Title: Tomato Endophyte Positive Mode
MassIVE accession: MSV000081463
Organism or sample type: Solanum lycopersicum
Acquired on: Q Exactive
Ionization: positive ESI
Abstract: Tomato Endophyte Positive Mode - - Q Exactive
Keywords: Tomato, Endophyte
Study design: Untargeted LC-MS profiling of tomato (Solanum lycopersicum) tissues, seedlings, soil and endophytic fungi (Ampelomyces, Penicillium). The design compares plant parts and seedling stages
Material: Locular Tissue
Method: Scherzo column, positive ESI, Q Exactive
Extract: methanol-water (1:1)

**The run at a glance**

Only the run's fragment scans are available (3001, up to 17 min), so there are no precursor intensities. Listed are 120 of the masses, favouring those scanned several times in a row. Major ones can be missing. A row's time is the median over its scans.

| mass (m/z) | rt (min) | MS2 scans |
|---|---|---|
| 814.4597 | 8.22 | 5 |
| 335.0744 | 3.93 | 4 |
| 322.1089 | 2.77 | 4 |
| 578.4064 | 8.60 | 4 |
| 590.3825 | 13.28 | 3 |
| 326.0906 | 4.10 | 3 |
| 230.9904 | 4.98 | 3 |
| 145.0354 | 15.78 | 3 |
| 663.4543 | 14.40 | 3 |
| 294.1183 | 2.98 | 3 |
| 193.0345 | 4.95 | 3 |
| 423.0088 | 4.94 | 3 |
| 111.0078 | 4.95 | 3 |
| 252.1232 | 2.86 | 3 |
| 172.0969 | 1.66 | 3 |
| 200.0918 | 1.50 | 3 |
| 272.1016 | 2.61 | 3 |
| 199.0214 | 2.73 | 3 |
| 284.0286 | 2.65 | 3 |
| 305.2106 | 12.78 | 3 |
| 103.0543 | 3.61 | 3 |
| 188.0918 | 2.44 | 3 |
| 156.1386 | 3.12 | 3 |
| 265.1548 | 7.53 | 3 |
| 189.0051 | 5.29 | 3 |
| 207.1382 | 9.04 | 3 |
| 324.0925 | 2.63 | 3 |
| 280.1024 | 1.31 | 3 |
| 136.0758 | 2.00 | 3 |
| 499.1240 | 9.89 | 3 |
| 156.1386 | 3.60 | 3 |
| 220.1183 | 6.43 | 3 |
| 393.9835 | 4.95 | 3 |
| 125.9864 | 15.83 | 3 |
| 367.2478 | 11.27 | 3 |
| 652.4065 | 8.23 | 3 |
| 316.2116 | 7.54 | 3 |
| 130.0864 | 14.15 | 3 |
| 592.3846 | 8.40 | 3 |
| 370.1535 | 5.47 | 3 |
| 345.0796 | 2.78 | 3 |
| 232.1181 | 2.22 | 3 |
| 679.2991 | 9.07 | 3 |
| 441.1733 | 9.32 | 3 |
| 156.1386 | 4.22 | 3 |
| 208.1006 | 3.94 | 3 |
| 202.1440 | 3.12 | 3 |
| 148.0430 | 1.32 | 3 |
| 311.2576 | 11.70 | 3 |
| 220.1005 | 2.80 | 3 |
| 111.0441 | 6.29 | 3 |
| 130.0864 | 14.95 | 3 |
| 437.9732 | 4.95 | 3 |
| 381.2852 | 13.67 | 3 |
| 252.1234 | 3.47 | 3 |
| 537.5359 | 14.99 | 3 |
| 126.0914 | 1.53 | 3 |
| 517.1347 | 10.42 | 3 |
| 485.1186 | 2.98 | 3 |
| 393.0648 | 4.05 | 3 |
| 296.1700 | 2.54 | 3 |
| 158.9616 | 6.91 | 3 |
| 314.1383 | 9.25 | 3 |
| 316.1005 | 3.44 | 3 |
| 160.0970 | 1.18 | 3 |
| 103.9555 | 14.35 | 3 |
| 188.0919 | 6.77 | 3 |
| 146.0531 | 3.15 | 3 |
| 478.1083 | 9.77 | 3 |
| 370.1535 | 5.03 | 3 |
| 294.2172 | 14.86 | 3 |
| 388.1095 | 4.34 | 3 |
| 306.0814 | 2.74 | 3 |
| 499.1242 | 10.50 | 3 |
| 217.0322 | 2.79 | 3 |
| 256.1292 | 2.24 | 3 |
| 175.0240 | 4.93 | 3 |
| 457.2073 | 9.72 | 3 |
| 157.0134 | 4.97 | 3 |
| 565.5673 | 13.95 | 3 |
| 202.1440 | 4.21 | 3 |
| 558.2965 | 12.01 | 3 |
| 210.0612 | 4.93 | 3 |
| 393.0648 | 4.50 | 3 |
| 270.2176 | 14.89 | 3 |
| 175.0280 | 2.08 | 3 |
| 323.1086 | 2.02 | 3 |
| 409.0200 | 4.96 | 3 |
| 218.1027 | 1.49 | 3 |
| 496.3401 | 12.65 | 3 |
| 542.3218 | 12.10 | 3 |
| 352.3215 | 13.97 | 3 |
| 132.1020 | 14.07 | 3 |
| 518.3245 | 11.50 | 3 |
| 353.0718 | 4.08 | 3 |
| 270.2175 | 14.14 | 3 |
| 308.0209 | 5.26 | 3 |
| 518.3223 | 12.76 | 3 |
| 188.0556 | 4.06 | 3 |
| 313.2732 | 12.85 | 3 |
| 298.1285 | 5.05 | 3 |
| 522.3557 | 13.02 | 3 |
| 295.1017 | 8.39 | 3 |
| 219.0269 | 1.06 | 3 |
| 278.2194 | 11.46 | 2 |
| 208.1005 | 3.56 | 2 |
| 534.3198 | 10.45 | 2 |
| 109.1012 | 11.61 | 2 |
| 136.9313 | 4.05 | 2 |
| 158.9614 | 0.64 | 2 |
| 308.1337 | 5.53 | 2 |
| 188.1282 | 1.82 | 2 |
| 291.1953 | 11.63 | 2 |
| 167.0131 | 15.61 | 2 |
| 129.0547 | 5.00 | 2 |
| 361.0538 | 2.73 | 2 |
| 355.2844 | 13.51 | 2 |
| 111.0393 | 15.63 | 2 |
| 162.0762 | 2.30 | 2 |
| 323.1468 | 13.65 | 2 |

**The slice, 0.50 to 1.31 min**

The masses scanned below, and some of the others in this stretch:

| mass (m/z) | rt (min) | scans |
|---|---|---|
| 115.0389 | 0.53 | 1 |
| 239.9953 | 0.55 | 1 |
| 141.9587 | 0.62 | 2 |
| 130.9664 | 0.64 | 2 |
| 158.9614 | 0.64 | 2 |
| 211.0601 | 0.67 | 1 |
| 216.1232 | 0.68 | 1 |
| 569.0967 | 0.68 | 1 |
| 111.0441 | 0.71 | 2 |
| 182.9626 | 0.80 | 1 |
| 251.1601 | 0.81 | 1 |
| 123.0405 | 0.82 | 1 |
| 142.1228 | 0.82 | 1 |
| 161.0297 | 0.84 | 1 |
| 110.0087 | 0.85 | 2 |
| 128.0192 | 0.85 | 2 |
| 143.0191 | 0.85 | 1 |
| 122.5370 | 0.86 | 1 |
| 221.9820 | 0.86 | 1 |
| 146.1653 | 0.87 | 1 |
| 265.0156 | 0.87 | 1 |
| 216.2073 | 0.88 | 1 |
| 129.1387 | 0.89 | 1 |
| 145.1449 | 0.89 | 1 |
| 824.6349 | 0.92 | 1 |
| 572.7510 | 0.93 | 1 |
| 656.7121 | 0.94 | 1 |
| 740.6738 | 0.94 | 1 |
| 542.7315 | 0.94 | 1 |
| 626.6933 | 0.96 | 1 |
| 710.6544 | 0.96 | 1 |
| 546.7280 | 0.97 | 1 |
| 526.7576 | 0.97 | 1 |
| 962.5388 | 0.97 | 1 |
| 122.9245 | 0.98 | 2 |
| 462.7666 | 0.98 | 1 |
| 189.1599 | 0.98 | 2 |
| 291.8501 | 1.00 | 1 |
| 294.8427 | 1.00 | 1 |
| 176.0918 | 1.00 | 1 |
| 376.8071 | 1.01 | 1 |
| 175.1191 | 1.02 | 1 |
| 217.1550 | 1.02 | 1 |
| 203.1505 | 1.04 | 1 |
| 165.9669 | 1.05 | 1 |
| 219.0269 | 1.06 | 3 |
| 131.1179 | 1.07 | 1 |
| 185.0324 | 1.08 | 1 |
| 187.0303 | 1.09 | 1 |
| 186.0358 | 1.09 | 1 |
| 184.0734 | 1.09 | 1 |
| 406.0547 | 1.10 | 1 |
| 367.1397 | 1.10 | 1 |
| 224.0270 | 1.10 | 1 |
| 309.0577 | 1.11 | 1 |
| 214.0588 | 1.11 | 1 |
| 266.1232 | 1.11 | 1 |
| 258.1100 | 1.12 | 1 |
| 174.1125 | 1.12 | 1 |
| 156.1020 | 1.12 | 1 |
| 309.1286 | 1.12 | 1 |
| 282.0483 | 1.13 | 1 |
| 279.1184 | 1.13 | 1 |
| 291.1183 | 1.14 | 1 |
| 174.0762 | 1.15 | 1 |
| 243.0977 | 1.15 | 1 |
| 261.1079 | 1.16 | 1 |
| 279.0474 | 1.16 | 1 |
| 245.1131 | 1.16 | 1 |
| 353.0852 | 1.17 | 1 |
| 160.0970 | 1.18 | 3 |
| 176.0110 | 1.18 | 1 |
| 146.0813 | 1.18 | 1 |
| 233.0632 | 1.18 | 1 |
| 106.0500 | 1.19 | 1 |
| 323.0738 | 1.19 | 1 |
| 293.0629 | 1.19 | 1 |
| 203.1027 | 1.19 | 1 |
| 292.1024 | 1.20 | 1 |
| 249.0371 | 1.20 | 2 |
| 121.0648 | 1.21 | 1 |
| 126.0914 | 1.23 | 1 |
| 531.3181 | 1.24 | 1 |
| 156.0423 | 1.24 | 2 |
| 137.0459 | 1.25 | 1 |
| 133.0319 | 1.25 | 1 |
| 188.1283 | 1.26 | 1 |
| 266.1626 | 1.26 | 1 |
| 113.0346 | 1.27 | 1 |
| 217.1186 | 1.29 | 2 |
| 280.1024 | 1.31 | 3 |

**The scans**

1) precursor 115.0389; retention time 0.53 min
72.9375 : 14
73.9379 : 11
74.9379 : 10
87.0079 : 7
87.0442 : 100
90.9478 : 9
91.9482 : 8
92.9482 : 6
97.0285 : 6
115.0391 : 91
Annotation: Ion C5H7O3+, likely [M+H]+ of C5H6O3; structure open. A better scan would help confirm this. Confidence 0.80.
Peak formulas, by exact mass:
- m/z 115.0391 precursor
- m/z 97.0285 C5H5O2+
- m/z 87.0442 C4H7O2+
- m/z 87.0079 C3H3O3+
Ranked candidates for C5H6O3 [M+H]+:
- 4-hydroxy-2,3-dihydropyran-6-one, O=C1C=C(O)CCO1, p=0.08
- 2,3-dihydro-1,4-dioxepin-5-one, O=C1C=COCCO1, p=0.04
- CC1=C(O)C(=O)CO1, p=0.04
- something else, p=0.84

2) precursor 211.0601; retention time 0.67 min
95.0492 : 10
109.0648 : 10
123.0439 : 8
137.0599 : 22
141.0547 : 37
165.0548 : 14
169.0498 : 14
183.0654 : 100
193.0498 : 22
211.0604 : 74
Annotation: The ion is C10H11O5+. Confidence 1.00.
Peak formulas, by exact mass:
- m/z 211.0604 precursor
- m/z 193.0498 C10H9O4+
- m/z 183.0654 C9H11O4+
- m/z 169.0498 C8H9O4+
- m/z 165.0548 C9H9O3+
- m/z 141.0547 C7H9O3+
- m/z 137.0599 C8H9O2+
- m/z 123.0439 C7H7O2+
- m/z 109.0648 C7H9O+
- m/z 95.0492 C6H7O+

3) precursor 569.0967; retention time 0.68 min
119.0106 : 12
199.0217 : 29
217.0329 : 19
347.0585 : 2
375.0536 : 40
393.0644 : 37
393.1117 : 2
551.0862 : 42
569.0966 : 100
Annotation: [M+Na]+ of C18H26O19; a weak lead is Trigalacturonic acid, O=C(O)C1OC(OC2C(C(=O)O)OC(OC3C(C(=O)O)OC(O)C(O)C3O)C(O)C2O)C(O)C(O)C1O or something close to it. Confidence 0.65.
Peak formulas, by exact mass:
- m/z 569.0966 precursor
- m/z 551.0862 C18H24NaO18+
- m/z 393.0644 C12H18NaO13+
- m/z 375.0536 C12H16NaO12+
- m/z 347.0585 C11H16NaO11+
- m/z 217.0329 C6H10NaO7+
- m/z 199.0217 C6H8NaO6+
- m/z 119.0106 C5H4NaO2+

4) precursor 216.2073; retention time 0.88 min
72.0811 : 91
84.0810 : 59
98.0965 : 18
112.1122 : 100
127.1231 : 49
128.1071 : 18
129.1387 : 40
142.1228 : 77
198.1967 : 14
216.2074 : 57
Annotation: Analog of spermidine-C5:0 (CCCCC(=O)NCCCCNCCCN); mass difference -14.0157, -CH2. Likely C11H25N3O, observed as [M+H]+. The link is tentative.
Peak formulas, by exact mass:
- m/z 216.2074 precursor
- m/z 198.1967 C11H24N3+
- m/z 142.1228 C8H16NO+
- m/z 129.1387 C7H17N2+
- m/z 128.1071 C7H14NO+
- m/z 127.1231 C7H15N2+
- m/z 112.1122 C7H14N+
- m/z 98.0965 C6H12N+
- m/z 84.0810 C5H10N+
- m/z 72.0811 C4H10N+

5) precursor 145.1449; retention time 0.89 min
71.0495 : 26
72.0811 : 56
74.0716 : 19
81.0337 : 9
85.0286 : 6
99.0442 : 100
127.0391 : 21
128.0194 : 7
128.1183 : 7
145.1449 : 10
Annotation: Ion C6H17N4+, likely [M+H]+ of C6H16N4; structure open. Much of the strong signal is not assigned to this ion.

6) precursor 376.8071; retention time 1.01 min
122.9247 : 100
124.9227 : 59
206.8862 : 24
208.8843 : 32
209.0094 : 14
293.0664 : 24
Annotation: Likely inorganic or metal-containing ion. Confidence 0.80.

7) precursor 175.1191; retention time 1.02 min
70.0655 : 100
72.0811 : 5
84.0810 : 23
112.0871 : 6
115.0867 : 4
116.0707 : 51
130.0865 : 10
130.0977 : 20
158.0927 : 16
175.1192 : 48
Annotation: [M+H]+ of C6H14N4O2, probably Arginine, NC(N)=NCCCC(N)C(=O)O. Confidence 0.83.
Peak formulas, by exact mass:
- m/z 175.1192 precursor
- m/z 158.0927 C6H12N3O2+
- m/z 130.0977 C5H12N3O+
- m/z 116.0707 C5H10NO2+ from *CCCC(N)C(=O)O
- m/z 115.0867 C5H11N2O+
- m/z 112.0871 C5H10N3+
- m/z 84.0810 C5H10N+
- m/z 72.0811 C4H10N+
- m/z 70.0655 C4H8N+
Ranked candidates for C6H14N4O2 [M+H]+:
- Arginine, NC(N)=NCCCC(N)C(=O)O, p=0.83
- something else, p=0.17

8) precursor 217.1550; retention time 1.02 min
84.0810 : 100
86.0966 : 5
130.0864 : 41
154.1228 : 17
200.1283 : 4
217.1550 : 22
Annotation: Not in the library, but it fragments like N-Methyllysine (CNCCCCC(N)C(=O)O) offset by +56.0262 = +C3H4O. Ion C10H21N2O3+, neutral C10H20N2O3.
Peak formulas, by exact mass:
- m/z 217.1550 precursor
- m/z 200.1283 C10H18NO3+
- m/z 154.1228 C9H16NO+
- m/z 130.0864 C6H12NO2+
- m/z 84.0810 C5H10N+

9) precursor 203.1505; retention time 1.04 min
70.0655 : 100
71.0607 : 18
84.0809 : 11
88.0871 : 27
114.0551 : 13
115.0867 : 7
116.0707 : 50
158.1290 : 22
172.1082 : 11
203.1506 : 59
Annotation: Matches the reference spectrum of Symmetric dimethylarginine. Formula C8H18N4O2, ion [M+H]+, structure NC(CCCNC(=NC)NC)C(=O)O. Could also be N,N-dimethylarginine (CN(C)C(=N)NCCCC(N)C(=O)O).
Peak formulas, by exact mass:
- m/z 203.1506 precursor
- m/z 172.1082 C7H14N3O2+
- m/z 158.1290 C7H16N3O+
- m/z 116.0707 C5H10NO2+
- m/z 115.0867 C5H11N2O+
- m/z 88.0871 C3H10N3+
- m/z 71.0607 C3H7N2+
- m/z 70.0655 C4H8N+

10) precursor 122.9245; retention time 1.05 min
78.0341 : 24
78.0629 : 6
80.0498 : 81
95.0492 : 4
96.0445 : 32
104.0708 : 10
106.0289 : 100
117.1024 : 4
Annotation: Not annotated.

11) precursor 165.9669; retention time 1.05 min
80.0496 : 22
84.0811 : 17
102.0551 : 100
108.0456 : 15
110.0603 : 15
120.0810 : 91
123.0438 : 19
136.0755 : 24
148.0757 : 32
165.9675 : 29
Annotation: No confident match or formula.

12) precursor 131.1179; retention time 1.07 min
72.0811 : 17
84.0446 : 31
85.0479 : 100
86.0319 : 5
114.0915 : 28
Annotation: The ion is C6H15N2O+. Much of the strong signal is not assigned to this ion.

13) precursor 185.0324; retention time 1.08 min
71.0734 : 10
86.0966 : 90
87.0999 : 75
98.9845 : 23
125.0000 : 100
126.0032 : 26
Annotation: Best ion formula, uncertain: C5H10KN2O3+. This ion alone may not settle the call.

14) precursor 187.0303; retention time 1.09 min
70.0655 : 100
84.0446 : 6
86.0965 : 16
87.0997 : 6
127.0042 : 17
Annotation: Fragments with one fitting formula: 84.0446 C4H6NO+.

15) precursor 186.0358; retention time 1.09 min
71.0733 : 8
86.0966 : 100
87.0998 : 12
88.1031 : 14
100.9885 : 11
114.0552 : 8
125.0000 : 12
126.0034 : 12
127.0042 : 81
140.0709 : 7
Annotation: Fragments with one fitting formula: 114.0552 C5H8NO2+.

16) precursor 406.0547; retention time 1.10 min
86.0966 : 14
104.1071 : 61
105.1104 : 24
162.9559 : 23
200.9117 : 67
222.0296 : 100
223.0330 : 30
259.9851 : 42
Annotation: Fragments with one fitting formula: 104.1071 C5H14NO+, 86.0966 C5H12N+. Possible markers: 104.1071 (choline).

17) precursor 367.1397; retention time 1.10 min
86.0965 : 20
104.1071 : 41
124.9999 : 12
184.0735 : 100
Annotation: The ion is C10H29N2O8P2+. This ion alone may not settle the call. Confidence 0.95.
Peak formulas, by exact mass:
- m/z 184.0735 C5H15NO4P+
- m/z 124.9999 C2H6O4P+
- m/z 104.1071 C5H14NO+
- m/z 86.0965 C5H12N+

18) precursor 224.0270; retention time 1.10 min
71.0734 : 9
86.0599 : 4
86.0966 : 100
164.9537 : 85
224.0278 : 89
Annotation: [M+K]+ of C5H14NO4P; best candidate, uncertain: Phosphocholine, C[N+](C)(C)CCOP(=O)([O-])O. What was isolated is the M+2 isotope of that ion. Confidence 0.51.

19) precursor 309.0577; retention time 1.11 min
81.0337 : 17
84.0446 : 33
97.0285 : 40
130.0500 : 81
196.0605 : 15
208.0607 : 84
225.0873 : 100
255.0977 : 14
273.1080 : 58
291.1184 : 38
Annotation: Fragments with one fitting formula: 130.0500 C5H8NO3+, 97.0285 C5H5O2+, 84.0446 C4H6NO+, 81.0337 C5H5O+. Possible markers: 84.0446 (glutamate or glutamine fragment). Candidate ion formulas, none certain: C10H17N2O5S2+, score 0.19.

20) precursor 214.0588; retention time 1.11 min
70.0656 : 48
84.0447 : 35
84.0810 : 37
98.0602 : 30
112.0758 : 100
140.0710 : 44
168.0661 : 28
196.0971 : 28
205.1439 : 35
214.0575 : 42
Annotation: Ion C6H13KN3O3+, likely [M+K]+ of C6H13N3O3; structure open. A better scan would help confirm this. Confidence 0.88.
Peak formulas, by exact mass:
- m/z 214.0575 precursor
- m/z 112.0758 C6H10NO+
- m/z 98.0602 C5H8NO+
- m/z 84.0810 C5H10N+
- m/z 84.0447 C4H6NO+
- m/z 70.0656 C4H8N+
Ranked candidates for C6H13N3O3 [M+K]+:
- Citrulline, NC(=O)NCCCC(N)C(=O)O, p=0.31
- something else, p=0.69

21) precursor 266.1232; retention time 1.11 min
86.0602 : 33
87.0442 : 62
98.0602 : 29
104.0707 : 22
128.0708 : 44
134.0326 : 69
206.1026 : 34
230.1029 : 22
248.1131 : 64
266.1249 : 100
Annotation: Best ion formula, uncertain: C10H20NO7+. A better scan would help confirm this. Confidence 0.70.
Peak formulas, by exact mass:
- m/z 266.1249 precursor
- m/z 248.1131 C10H18NO6+
- m/z 230.1029 C10H16NO5+
- m/z 206.1026 C8H16NO5+
- m/z 128.0708 C6H10NO2+
- m/z 104.0707 C4H10NO2+
- m/z 98.0602 C5H8NO+
- m/z 87.0442 C4H7O2+
- m/z 86.0602 C4H8NO+

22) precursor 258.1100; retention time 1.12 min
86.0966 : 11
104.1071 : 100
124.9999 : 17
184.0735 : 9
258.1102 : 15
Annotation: Candidate ion formulas, none certain: C8H21NO6P+, score 0.60; C10H21KNO4+, score 0.09. Under C8H21NO6P+: assigned ions: 184.0735 C5H15NO4P+, 124.9999 C2H6O4P+, 104.1071 C5H14NO+, 86.0966 C5H12N+. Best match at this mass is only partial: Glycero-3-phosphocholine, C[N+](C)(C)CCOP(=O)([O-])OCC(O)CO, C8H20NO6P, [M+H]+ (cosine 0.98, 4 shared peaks).

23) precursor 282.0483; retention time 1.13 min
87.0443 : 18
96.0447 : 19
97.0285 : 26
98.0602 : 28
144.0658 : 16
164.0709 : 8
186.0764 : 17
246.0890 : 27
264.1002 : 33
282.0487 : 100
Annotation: Fragments with one fitting formula: 144.0658 C6H10NO3+, 98.0602 C5H8NO+, 97.0285 C5H5O2+, 96.0447 C5H6NO+, 87.0443 C4H7O2+.

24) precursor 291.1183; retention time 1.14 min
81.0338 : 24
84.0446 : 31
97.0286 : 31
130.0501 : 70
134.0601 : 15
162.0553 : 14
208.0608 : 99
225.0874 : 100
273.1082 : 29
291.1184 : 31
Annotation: Ion C11H19N2O7+, likely [M+H]+ of C11H18N2O7; structure open. Confidence 0.75. Class: Carboxylic acids and derivatives.
Peak formulas, by exact mass:
- m/z 291.1184 precursor
- m/z 273.1082 C11H17N2O6+
- m/z 225.0874 C10H13N2O4+
- m/z 208.0608 C10H10NO4+
- m/z 162.0553 C9H8NO2+
- m/z 134.0601 C8H8NO+
- m/z 130.0501 C5H8NO3+
- m/z 97.0286 C5H5O2+
- m/z 84.0446 C4H6NO+
- m/z 81.0338 C5H5O+
Ranked candidates:
- Chrysopine, NC(=O)CCC1NCC2(OCC(O)C(O)C2O)OC1=O as [M+H]+, p=0.25
- NC(=O)CCC(NCC(=O)C(O)C(O)C(O)CO)C(=O)O as [M+H-H2O]+, p=0.21
- something else, p=0.54

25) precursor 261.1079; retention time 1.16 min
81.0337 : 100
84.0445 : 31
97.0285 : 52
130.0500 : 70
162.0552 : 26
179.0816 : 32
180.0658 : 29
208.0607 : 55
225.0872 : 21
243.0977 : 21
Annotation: Ion C10H17N2O6+, likely [M+H]+ of C10H16N2O6; structure open. Confidence 0.97.
Peak formulas, by exact mass:
- m/z 243.0977 C10H15N2O5+
- m/z 225.0872 C10H13N2O4+
- m/z 208.0607 C10H10NO4+
- m/z 180.0658 C9H10NO3+
- m/z 179.0816 C9H11N2O2+
- m/z 162.0552 C9H8NO2+
- m/z 130.0500 C5H8NO3+
- m/z 97.0285 C5H5O2+
- m/z 84.0445 C4H6NO+
- m/z 81.0337 C5H5O+

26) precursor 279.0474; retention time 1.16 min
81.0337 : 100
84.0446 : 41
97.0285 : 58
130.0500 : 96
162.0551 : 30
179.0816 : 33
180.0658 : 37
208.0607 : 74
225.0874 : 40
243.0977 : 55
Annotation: Best ion formula, uncertain: C11H12NaO7+. This ion alone may not settle the call. Much of the strong signal is not assigned to this ion.

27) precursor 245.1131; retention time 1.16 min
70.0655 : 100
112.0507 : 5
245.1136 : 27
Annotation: [M+H]+ of C10H16N2O5; a weak lead is Prolylglutamic acid, O=C(O)CCC(NC(=O)C1CCCN1)C(=O)O or something close to it. Confidence 0.52. Class: Carboxylic acids and derivatives.
Peak formulas, by exact mass:
- m/z 245.1136 precursor
- m/z 70.0655 C4H8N+

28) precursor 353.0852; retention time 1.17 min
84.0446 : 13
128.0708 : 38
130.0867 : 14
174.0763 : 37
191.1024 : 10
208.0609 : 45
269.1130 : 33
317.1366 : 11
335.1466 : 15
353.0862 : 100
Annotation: Fragments with one fitting formula: 130.0867 C6H12NO2+, 128.0708 C6H10NO2+, 84.0446 C4H6NO+. Possible markers: 84.0446 (glutamate or glutamine fragment).

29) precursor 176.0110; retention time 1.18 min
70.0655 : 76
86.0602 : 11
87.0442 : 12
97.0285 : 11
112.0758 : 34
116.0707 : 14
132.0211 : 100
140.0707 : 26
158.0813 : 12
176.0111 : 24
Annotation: Mass differences fit CO2 to 132.0211. Fragments with one fitting formula: 97.0285 C5H5O2+, 87.0442 C4H7O2+.

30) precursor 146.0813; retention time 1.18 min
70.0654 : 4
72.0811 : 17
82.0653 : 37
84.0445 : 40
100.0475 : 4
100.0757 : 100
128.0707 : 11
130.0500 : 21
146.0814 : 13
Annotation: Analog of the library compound (CC(O)CNC(C)C(=O)O); mass difference -2.0157, -H2. Ion C6H12NO3+, neutral C6H11NO3. Likely change: two fewer hydrogens (one more ring or double bond). Treat the relationship as a lead only.
Peak formulas, by exact mass:
- m/z 146.0814 precursor
- m/z 130.0500 C5H8NO3+
- m/z 128.0707 C6H10NO2+
- m/z 100.0757 C5H10NO+
- m/z 84.0445 C4H6NO+
- m/z 82.0653 C5H8N+
- m/z 72.0811 C4H10N+
- m/z 70.0654 C4H8N+

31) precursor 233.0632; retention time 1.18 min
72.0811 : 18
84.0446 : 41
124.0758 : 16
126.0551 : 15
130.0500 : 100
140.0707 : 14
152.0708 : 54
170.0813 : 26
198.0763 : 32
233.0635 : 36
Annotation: Best ion formula, uncertain: C7H14NaO7+. This ion alone may not settle the call. Much of the strong signal is not assigned to this ion.

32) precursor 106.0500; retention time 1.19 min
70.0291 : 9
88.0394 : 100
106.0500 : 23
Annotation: [M+H]+ of C3H7NO3, probably SERINE, NC(CO)C(=O)O. Confidence 0.75. Class: Carboxylic acids and derivatives.
Peak formulas, by exact mass:
- m/z 106.0500 precursor
- m/z 88.0394 C3H6NO2+
- m/z 70.0291 C3H4NO+
Ranked candidates for C3H7NO3 [M+H]+:
- SERINE, NC(CO)C(=O)O, p=0.75
- something else, p=0.25

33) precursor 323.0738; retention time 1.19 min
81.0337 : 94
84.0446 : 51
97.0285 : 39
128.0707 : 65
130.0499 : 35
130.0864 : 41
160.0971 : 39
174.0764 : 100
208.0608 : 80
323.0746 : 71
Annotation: Fragments with one fitting formula: 160.0971 C7H14NO3+, 130.0864 C6H12NO2+, 130.0499 C5H8NO3+, 128.0707 C6H10NO2+, 97.0285 C5H5O2+, 84.0446 C4H6NO+, 81.0337 C5H5O+. Possible markers: 84.0446 (glutamate or glutamine fragment).

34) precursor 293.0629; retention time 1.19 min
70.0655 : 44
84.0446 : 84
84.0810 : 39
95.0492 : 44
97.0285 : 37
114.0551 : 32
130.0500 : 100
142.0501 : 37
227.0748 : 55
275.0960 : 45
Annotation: Fragments with one fitting formula: 142.0501 C6H8NO3+, 130.0500 C5H8NO3+, 114.0551 C5H8NO2+, 97.0285 C5H5O2+, 95.0492 C6H7O+, 84.0810 C5H10N+, 84.0446 C4H6NO+, 70.0655 C4H8N+. Possible markers: 84.0810 (lysine or pipecolate immonium), 84.0446 (glutamate or glutamine fragment), 70.0655 (proline immonium).

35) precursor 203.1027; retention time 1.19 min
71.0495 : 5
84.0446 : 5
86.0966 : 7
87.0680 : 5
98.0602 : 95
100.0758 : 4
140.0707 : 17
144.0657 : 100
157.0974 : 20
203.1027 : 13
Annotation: The ion is C8H15N2O4+. Confidence 1.00. Class: Carboxylic acids and derivatives.
Peak formulas, by exact mass:
- m/z 203.1027 precursor
- m/z 157.0974 C7H13N2O2+
- m/z 144.0657 C6H10NO3+
- m/z 140.0707 C7H10NO2+
- m/z 100.0758 C5H10NO+
- m/z 98.0602 C5H8NO+
- m/z 86.0966 C5H12N+
- m/z 84.0446 C4H6NO+
- m/z 71.0495 C4H7O+

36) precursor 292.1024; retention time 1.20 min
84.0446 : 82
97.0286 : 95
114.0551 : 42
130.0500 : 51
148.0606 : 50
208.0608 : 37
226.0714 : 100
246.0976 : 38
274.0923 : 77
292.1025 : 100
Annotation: Level 3: related to the [M+H]+ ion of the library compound, O=CC(NC(CCC(=O)O)C(=O)O)C(O)C(O)C(O)CO, with -H2O (-18.0106 Da). Ion formula C11H18NO8+. The scaffold is a hypothesis.
Peak formulas, by exact mass:
- m/z 292.1025 precursor
- m/z 274.0923 C11H16NO7+
- m/z 246.0976 C10H16NO6+
- m/z 226.0714 C10H12NO5+
- m/z 208.0608 C10H10NO4+
- m/z 148.0606 C5H10NO4+
- m/z 130.0500 C5H8NO3+
- m/z 114.0551 C5H8NO2+
- m/z 97.0286 C5H5O2+
- m/z 84.0446 C4H6NO+

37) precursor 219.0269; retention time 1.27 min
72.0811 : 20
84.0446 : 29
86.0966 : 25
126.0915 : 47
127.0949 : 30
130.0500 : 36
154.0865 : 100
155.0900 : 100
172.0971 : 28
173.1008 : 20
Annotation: Fragments with one fitting formula: 130.0500 C5H8NO3+, 84.0446 C4H6NO+. Possible markers: 84.0446 (glutamate or glutamine fragment).

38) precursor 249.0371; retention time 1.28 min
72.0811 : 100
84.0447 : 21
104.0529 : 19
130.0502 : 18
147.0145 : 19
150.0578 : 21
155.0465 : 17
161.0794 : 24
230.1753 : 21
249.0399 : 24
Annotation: Fragments with one fitting formula: 130.0502 C5H8NO3+, 84.0447 C4H6NO+, 72.0811 C4H10N+. Possible markers: 84.0447 (glutamate or glutamine fragment).

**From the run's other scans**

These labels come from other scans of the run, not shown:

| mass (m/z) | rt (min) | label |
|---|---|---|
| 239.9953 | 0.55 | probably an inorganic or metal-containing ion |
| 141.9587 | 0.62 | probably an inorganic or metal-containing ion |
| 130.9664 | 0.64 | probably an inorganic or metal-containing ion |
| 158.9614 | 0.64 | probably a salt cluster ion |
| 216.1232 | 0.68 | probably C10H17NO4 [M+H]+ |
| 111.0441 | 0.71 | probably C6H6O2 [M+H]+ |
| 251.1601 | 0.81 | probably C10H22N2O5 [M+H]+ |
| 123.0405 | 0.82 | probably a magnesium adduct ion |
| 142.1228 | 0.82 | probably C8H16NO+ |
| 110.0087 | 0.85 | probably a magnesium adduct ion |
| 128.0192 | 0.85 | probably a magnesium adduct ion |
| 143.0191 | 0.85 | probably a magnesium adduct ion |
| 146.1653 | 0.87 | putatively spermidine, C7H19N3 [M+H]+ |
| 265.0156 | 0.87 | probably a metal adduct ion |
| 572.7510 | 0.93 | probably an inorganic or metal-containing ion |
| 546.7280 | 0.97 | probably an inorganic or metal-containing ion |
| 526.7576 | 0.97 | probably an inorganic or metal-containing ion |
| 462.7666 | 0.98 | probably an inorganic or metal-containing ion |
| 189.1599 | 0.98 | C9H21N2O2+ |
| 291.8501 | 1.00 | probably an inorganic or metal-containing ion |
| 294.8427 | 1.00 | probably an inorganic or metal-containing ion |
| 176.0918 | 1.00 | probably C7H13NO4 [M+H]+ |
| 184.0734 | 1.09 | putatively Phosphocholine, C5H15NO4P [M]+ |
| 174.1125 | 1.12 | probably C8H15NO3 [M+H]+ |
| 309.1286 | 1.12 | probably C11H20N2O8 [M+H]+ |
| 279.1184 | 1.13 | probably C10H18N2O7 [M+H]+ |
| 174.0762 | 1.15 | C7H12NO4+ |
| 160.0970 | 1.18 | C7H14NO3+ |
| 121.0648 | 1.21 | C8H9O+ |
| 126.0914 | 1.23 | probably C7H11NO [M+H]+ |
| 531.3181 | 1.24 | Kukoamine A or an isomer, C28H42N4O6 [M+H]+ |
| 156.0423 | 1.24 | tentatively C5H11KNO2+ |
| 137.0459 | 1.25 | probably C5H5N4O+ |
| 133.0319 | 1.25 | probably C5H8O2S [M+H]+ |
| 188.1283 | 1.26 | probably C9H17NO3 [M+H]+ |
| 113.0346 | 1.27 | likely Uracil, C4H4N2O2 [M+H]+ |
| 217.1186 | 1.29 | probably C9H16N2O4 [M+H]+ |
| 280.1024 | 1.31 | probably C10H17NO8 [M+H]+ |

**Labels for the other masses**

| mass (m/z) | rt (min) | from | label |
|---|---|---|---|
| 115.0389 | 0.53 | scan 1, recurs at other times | probably C5H6O3 [M+H]+ (perhaps background, or a peak's tail) |
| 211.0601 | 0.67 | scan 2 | C10H11O5+ |
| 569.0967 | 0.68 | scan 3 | tentatively Trigalacturonic acid or an isomer, C18H26O19 [M+Na]+ |
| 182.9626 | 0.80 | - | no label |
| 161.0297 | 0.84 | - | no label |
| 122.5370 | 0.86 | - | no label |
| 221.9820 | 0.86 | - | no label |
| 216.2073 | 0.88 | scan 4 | probably C11H25N3O [M+H]+ |
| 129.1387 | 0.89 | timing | probably [M+H-NH3]+ of the molecule that gives 146.1653 (putatively spermidine) |
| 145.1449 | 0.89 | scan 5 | probably C6H16N4 [M+H]+ (the spectrum may be mixed) |
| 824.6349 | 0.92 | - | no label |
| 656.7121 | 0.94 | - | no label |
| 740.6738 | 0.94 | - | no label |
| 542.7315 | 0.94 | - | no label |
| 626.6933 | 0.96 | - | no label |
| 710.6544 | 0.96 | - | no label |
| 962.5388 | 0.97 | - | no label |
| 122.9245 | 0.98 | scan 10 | no label |
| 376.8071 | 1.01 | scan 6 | probably an inorganic or metal-containing ion |
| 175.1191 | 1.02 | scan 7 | likely Arginine, C6H14N4O2 [M+H]+ |
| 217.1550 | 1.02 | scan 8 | C10H21N2O3+ |
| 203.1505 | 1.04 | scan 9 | putatively Symmetric dimethylarginine or an isomer, C8H18N4O2 [M+H]+ |
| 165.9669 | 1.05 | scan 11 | no label |
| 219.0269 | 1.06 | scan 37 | no label |
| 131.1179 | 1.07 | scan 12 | probably C6H15N2O+ (the spectrum may be mixed) |
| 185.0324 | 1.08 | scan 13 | tentatively C5H10KN2O3+ |
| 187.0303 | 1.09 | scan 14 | no label |
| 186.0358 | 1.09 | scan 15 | no label |
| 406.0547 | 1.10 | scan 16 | no label |
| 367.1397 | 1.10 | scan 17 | probably C10H29N2O8P2+ |
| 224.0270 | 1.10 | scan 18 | perhaps an isotope peak of C5H14KNO4P+ |
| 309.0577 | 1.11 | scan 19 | no label |
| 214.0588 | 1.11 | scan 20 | probably C6H13N3O3 [M+K]+ |
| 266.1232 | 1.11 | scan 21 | tentatively C10H20NO7+ |
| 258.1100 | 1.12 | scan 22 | no label |
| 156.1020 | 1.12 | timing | probably [M+H-H2O]+ of the molecule that gives 174.1125 (C8H15NO3) |
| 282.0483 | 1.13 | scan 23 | no label |
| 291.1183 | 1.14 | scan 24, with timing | probably [M+H-H2O]+ of the molecule that gives 309.1286 (C11H20N2O8) |
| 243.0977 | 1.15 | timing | probably [M+H-2H2O]+ of the molecule that gives 279.1184 (C10H18N2O7) |
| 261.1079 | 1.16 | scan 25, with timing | probably [M+H-H2O]+ of the molecule that gives 279.1184 (C10H18N2O7) |
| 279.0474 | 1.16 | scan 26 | tentatively C11H12NaO7+ (the spectrum may be mixed) |
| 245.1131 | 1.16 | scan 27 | tentatively Prolylglutamic acid or an isomer, C10H16N2O5 [M+H]+ |
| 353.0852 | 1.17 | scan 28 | no label |
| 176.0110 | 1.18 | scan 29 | no label |
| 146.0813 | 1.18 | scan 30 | C6H12NO3+ |
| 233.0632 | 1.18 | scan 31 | tentatively C7H14NaO7+ (the spectrum may be mixed) |
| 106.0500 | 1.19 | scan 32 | likely SERINE, C3H7NO3 [M+H]+ |
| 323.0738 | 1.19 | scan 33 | no label |
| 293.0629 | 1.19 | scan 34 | no label |
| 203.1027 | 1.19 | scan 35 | C8H15N2O4+ |
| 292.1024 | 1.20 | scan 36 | C11H18NO8+ |
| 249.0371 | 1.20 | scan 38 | no label |
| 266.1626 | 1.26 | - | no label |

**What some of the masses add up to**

- At 0.87 min, 2 masses probably come from one molecule, putatively spermidine (C7H19N3): 146.1653 [M+H]+ and 129.1387 [M+H-NH3]+.
- At 1.12 min, 2 masses probably come from one molecule, C8H15NO3: 174.1125 [M+H]+ and 156.1020 [M+H-H2O]+.
- At 1.12 min, 2 masses probably come from one molecule, C11H20N2O8: 309.1286 [M+H]+ and 291.1183 [M+H-H2O]+.
- At 1.13 min, 3 masses probably come from one molecule, C10H18N2O7: 279.1184 [M+H]+, 261.1079 [M+H-H2O]+ and 243.0977 [M+H-2H2O]+.